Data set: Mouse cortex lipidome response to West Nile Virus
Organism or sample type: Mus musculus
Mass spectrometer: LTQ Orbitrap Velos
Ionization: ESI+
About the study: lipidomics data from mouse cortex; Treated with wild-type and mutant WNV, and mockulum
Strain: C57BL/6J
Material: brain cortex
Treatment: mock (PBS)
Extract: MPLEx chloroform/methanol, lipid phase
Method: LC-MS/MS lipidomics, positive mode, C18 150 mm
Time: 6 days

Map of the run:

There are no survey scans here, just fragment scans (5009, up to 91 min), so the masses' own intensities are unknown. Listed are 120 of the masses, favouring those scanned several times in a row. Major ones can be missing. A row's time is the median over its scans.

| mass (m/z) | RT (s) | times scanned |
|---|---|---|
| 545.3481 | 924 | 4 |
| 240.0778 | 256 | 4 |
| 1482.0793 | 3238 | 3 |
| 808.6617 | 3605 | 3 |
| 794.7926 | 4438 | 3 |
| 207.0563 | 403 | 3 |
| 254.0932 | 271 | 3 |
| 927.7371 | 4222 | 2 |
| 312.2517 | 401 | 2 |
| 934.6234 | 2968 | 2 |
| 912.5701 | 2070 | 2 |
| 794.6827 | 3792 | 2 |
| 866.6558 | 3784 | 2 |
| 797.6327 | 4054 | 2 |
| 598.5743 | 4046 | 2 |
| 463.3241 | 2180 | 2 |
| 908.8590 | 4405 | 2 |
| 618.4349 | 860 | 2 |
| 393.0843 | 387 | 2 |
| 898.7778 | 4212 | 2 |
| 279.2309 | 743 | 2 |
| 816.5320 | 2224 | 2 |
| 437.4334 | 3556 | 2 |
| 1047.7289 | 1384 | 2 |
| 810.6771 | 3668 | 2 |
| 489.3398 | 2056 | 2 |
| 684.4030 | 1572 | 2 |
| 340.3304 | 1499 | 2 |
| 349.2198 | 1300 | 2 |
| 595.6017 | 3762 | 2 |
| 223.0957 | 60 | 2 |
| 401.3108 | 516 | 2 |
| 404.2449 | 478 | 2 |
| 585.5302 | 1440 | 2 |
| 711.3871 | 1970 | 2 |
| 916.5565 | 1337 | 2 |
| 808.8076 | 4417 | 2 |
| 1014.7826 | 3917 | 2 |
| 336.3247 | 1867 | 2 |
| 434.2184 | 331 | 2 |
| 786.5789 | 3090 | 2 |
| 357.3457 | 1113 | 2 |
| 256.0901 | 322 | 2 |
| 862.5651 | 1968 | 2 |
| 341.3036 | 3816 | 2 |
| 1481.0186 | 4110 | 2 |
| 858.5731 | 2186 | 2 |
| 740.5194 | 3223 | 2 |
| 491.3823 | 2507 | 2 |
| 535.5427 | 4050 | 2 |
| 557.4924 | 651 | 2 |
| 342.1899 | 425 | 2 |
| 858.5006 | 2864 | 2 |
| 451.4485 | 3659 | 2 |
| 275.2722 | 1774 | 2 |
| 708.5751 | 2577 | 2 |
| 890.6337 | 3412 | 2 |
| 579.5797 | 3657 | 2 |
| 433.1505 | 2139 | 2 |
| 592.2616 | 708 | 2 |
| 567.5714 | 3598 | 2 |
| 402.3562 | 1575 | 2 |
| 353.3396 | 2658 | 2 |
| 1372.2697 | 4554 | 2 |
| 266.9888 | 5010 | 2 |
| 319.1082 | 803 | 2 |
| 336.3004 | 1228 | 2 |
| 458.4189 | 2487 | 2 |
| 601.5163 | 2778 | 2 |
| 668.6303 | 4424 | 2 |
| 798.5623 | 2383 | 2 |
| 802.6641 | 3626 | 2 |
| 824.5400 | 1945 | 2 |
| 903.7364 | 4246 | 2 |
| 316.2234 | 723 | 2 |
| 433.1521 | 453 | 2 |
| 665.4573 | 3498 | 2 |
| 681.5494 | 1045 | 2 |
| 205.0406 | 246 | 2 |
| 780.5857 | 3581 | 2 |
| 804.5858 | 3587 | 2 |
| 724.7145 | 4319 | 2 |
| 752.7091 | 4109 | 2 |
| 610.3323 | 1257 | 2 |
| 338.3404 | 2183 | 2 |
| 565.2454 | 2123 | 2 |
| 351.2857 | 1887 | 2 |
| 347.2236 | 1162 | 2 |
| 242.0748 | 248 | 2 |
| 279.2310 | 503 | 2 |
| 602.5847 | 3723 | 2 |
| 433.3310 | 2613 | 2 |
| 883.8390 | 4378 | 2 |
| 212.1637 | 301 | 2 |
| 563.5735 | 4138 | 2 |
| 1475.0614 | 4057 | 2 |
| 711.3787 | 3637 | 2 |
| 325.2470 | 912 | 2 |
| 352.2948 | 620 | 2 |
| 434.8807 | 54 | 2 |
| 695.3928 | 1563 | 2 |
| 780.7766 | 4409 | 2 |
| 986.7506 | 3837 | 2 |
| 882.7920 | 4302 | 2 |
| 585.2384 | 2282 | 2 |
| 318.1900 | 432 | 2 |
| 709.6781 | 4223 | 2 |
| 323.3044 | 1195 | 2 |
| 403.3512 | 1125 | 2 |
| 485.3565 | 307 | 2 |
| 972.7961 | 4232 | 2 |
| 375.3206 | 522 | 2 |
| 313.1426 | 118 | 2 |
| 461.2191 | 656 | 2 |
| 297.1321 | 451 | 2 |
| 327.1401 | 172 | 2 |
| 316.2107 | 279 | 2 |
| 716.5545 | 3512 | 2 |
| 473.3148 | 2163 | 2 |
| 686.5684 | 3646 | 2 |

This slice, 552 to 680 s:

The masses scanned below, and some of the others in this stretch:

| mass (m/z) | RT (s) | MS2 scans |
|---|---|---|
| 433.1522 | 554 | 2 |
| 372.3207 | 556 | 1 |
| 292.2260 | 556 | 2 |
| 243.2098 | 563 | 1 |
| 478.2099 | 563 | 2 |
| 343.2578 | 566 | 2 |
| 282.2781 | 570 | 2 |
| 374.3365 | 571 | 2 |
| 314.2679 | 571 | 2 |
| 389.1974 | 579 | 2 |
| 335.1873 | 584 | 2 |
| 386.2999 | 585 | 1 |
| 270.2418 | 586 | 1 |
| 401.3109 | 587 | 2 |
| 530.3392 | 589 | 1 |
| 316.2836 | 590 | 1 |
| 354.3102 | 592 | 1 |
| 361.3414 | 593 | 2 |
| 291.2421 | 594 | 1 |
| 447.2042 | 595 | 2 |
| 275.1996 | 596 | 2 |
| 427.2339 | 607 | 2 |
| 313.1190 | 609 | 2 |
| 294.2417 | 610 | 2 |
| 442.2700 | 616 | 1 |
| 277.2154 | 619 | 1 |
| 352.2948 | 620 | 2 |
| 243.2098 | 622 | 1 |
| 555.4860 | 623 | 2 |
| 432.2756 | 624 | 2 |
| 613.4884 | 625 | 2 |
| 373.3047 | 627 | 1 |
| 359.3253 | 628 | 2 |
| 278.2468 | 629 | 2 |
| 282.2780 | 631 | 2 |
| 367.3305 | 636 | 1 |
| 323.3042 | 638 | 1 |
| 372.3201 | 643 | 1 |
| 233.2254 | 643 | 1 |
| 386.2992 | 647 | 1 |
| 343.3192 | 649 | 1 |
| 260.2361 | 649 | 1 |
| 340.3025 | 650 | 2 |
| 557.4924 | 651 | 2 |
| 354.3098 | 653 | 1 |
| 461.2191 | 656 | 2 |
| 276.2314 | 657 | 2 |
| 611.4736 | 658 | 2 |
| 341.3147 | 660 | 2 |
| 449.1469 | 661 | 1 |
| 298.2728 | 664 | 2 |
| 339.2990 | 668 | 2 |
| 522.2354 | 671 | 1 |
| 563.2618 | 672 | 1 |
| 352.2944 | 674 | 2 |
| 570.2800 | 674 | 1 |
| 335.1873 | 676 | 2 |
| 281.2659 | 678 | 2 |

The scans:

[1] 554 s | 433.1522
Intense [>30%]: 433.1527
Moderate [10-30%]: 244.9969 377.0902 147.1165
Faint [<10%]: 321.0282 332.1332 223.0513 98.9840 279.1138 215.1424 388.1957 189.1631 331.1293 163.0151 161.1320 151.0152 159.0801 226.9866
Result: Neutral losses: C4H8 to 377.0902. Fragments with one fitting formula: 161.1320 C12H17+, 147.1165 C11H15+. Formula: undetermined. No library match.

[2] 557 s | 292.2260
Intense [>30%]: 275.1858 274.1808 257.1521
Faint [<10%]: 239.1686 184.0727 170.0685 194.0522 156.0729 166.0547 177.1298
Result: Ion formula C18H30NO2+; adduct and structure open. A better scan would help confirm this.

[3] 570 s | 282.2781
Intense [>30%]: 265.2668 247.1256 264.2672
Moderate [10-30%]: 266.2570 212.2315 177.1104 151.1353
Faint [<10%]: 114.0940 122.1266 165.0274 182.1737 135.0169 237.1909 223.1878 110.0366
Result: Likely formula C18H35NO ([M+H]+, ion C18H36NO+). Much of the strong signal is not assigned to this ion.

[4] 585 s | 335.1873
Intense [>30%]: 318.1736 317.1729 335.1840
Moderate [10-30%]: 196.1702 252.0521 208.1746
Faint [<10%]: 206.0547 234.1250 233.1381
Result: Ion formula C19H28ClN2O+; adduct and structure open. A better scan would help confirm this.

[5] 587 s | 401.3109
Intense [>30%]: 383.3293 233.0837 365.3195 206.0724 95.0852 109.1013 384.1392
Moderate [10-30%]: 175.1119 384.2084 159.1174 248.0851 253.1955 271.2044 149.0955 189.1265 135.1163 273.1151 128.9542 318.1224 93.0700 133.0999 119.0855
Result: Fragments with one fitting formula: 149.0955 C10H13O+, 135.1163 C10H15+, 119.0855 C9H11+, 109.1013 C8H13+, 95.0852 C7H11+, 93.0700 C7H9+. Formula: undetermined. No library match.

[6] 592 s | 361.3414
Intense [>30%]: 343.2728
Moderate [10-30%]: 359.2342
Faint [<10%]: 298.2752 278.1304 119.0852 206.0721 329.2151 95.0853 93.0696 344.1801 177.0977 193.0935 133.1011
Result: Fragments with one fitting formula: 119.0852 C9H11+, 95.0853 C7H11+, 93.0696 C7H9+. Formula: undetermined. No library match.

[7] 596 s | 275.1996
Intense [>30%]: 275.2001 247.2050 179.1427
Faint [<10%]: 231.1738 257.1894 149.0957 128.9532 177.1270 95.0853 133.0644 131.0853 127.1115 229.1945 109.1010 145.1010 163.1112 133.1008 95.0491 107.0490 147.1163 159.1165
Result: Ion formula C18H27O2+; adduct and structure open. Confidence 0.99.
Fragment ions: 275.2001 precursor | 257.1894 C18H25O+ (H2O lost) | 247.2050 C17H27O+ (CO lost) | 231.1738 C16H23O+ (C2H4O lost) | 229.1945 C17H25+ (CH2O2 lost) | 179.1427 C12H19O+ (C6H8O lost) | 177.1270 C12H17O+ (C6H10O lost) | 163.1112 C11H15O+ (C7H12O lost) | 159.1165 C12H15+ (C6H12O2 lost) | 149.0957 C10H13O+ (C8H14O lost) | 147.1163 C11H15+ (C7H12O2 lost) | 145.1010 C11H13+ (C7H14O2 lost) | 133.1008 C10H13+ (C8H14O2 lost) | 133.0644 C9H9O+ (C9H18O lost) | 131.0853 C10H11+ (C8H16O2 lost) | 127.1115 C8H15O+ (C10H12O lost) | 109.1010 C8H13+ (C10H14O2 lost) | 107.0490 C7H7O+ (C11H20O lost) | 95.0853 C7H11+ (C11H16O2 lost) | 95.0491 C6H7O+ (C12H20O lost)

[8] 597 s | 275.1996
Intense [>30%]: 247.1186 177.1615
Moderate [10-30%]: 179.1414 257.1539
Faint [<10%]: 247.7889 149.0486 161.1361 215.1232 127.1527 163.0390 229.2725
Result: Ion formula C18H27O2+; adduct and structure open. A better scan would help confirm this. Much of the strong signal is not assigned to this ion.

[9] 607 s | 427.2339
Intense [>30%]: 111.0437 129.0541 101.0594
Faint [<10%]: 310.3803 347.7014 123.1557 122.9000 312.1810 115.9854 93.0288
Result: Fragments with one fitting formula: 129.0541 C6H9O3+, 111.0437 C6H7O2+, 101.0594 C5H9O2+. Formula: undetermined. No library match.

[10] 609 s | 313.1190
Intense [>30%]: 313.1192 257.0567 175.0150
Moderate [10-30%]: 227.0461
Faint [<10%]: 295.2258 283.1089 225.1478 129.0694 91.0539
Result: Neutral losses: C4H8 to 257.0567. Fragments with one fitting formula: 129.0694 C10H9+. Tentative formulas, best first: C15H22O5P+ 0.42; C16H22ClO4+ 0.09. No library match.

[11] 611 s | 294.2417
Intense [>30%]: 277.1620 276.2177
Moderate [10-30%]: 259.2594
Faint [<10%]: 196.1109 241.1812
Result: Ion formula C18H32NO2+; adduct and structure open. A better scan would help confirm this. Much of the strong signal is not assigned to this ion.

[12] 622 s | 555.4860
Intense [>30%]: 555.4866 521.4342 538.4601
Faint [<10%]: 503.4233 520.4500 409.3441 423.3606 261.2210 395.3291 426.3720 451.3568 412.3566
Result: Best ion formula, uncertain: C36H63N2O2+. A better scan would help confirm this.

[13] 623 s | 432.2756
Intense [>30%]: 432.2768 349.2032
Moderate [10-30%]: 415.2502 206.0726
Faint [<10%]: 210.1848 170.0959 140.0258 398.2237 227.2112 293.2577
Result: Neutral losses: NH3 to 415.2502. Tentative formulas, best first: C25H39ClN3O+ 0.70. The first would be C25H38ClN3O as [M+H]+. Under C25H39ClN3O+: peaks explained: 415.2502 C25H36ClN2O+, 349.2032 C20H30ClN2O+, 293.2577 C18H33N2O+, 227.2112 C13H27N2O+, 210.1848 C13H24NO+, 206.0726 C12H13ClN+, 170.0959 C12H12N+, 140.0258 C7H7ClN+. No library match.

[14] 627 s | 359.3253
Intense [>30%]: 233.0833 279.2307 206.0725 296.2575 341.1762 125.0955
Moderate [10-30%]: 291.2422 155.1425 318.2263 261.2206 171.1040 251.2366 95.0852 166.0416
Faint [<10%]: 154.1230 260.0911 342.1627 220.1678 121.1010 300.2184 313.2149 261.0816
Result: Fragments with one fitting formula: 155.1425 C10H19O+, 154.1230 C9H16NO+, 125.0955 C8H13O+, 121.1010 C9H13+, 95.0852 C7H11+. Formula: undetermined. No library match.

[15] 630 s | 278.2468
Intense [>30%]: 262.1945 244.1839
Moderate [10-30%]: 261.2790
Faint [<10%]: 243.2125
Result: Ion formula C18H32NO+; adduct and structure open. A better scan would help confirm this. Much of the strong signal is not assigned to this ion.

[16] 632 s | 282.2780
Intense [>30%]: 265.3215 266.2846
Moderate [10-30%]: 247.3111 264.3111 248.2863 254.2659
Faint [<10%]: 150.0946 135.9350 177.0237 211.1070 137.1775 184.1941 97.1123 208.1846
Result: Best ion formula, uncertain: C18H36NO+. Much of the strong signal is not assigned to this ion.

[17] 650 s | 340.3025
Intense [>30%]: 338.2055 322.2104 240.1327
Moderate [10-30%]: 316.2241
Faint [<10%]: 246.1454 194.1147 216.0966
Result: Best ion formula, uncertain: C20H39N2O2+. The selected precursor is its M+1 isotope peak.

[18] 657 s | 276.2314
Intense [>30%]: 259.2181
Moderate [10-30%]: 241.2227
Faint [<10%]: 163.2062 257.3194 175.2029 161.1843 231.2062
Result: Ion formula C18H30NO+; adduct and structure open. This ion alone may not settle the call. Much of the strong signal is not assigned to this ion.

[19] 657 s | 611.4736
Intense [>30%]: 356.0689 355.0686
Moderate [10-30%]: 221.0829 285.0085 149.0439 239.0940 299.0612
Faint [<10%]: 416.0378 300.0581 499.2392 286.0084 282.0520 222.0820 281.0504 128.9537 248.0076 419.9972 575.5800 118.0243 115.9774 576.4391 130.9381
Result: Likely siloxane background ion. Confidence 0.95.

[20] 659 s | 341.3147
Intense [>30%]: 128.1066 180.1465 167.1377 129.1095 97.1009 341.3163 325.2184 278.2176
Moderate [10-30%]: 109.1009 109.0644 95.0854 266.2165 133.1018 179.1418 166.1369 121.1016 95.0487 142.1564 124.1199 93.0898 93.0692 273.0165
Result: Fragments with one fitting formula: 128.1066 C7H14NO+, 109.1009 C8H13+, 109.0644 C7H9O+, 97.1009 C7H13+, 95.0854 C7H11+, 95.0487 C6H7O+, 93.0692 C7H9+. Formula: undetermined. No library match.

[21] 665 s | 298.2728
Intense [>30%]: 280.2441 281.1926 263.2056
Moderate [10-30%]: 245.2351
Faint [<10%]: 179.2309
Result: Ion formula C18H36NO2+; adduct and structure open. A better scan would help confirm this. Much of the strong signal is not assigned to this ion.

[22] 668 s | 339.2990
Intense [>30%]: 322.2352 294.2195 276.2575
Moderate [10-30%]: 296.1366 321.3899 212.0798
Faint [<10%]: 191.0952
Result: Best ion formula, uncertain: C20H39N2O2+. This ion alone may not settle the call.

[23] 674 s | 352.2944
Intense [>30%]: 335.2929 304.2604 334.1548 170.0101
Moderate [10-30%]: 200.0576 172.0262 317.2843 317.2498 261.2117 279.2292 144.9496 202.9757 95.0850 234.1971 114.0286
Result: Best ion formula, uncertain: C20H38N3O2+. A better scan would help confirm this.

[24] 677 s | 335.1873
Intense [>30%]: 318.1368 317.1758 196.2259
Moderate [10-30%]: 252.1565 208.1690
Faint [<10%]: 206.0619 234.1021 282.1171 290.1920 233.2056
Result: Ion formula C19H28ClN2O+; adduct and structure open. A better scan would help confirm this.

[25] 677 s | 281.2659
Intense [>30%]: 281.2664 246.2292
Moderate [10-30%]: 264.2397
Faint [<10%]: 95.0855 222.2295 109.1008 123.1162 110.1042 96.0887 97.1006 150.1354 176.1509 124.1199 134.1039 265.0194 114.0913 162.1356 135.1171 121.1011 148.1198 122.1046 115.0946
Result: Ion formula C18H34NO+; adduct and structure open. The selected precursor is its M+1 isotope peak.

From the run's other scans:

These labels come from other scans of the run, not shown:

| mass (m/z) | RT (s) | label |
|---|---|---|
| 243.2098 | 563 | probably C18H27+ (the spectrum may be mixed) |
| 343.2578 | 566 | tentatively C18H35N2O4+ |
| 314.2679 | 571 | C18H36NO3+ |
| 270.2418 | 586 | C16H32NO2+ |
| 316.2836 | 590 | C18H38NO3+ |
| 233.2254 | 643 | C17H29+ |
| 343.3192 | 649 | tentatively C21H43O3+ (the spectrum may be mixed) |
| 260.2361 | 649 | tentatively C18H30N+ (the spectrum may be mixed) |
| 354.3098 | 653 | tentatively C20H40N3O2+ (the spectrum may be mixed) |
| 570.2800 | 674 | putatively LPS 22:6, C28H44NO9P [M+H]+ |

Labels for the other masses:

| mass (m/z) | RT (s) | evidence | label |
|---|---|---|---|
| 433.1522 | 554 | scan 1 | unknown |
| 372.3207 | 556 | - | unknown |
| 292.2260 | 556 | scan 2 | probably C18H30NO2+ |
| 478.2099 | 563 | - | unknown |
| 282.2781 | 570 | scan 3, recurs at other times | probably C18H35NO [M+H]+ (the spectrum may be mixed) (perhaps background, or a peak's tail) |
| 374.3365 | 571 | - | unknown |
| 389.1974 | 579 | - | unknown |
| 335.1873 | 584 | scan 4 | probably C19H28ClN2O+ |
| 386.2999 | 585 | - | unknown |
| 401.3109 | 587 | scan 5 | unknown |
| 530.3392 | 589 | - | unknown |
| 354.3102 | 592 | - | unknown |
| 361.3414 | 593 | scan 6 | unknown |
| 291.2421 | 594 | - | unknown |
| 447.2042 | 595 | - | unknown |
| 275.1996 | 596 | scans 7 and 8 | C18H27O2+ |
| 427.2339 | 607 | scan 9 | unknown |
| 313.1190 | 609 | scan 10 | unknown |
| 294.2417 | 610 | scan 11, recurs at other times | probably C18H32NO2+ (the spectrum may be mixed) (perhaps background, or a peak's tail) |
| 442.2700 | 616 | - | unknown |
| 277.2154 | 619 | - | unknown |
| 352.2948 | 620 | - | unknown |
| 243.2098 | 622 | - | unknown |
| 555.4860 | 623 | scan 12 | tentatively C36H63N2O2+ |
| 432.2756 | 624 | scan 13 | unknown |
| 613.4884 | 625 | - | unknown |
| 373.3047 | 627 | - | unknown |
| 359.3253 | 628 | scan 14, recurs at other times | unknown (perhaps background, or a peak's tail) |
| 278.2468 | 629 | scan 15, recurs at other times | probably C18H32NO+ (the spectrum may be mixed) (perhaps background, or a peak's tail) |
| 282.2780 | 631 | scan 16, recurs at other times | tentatively C18H36NO+ (the spectrum may be mixed) (perhaps background, or a peak's tail) |
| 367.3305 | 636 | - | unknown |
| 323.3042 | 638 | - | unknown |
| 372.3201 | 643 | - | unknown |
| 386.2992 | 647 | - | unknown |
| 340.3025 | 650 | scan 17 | perhaps an isotope peak of C20H39N2O2+ |
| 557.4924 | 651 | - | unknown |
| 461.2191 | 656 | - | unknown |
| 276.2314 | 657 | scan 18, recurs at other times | probably C18H30NO+ (the spectrum may be mixed) (perhaps background, or a peak's tail) |
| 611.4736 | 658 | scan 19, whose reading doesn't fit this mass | unknown |
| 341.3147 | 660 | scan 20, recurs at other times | unknown (perhaps background, or a peak's tail) |
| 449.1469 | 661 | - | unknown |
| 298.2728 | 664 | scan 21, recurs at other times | probably C18H36NO2+ (the spectrum may be mixed) (perhaps background, or a peak's tail) |
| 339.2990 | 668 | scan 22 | tentatively C20H39N2O2+ |
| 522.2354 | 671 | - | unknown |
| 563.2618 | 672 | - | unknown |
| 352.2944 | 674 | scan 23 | tentatively C20H38N3O2+ |
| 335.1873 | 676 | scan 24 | probably C19H28ClN2O+ |
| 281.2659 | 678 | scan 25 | perhaps an isotope peak of C18H34NO+ |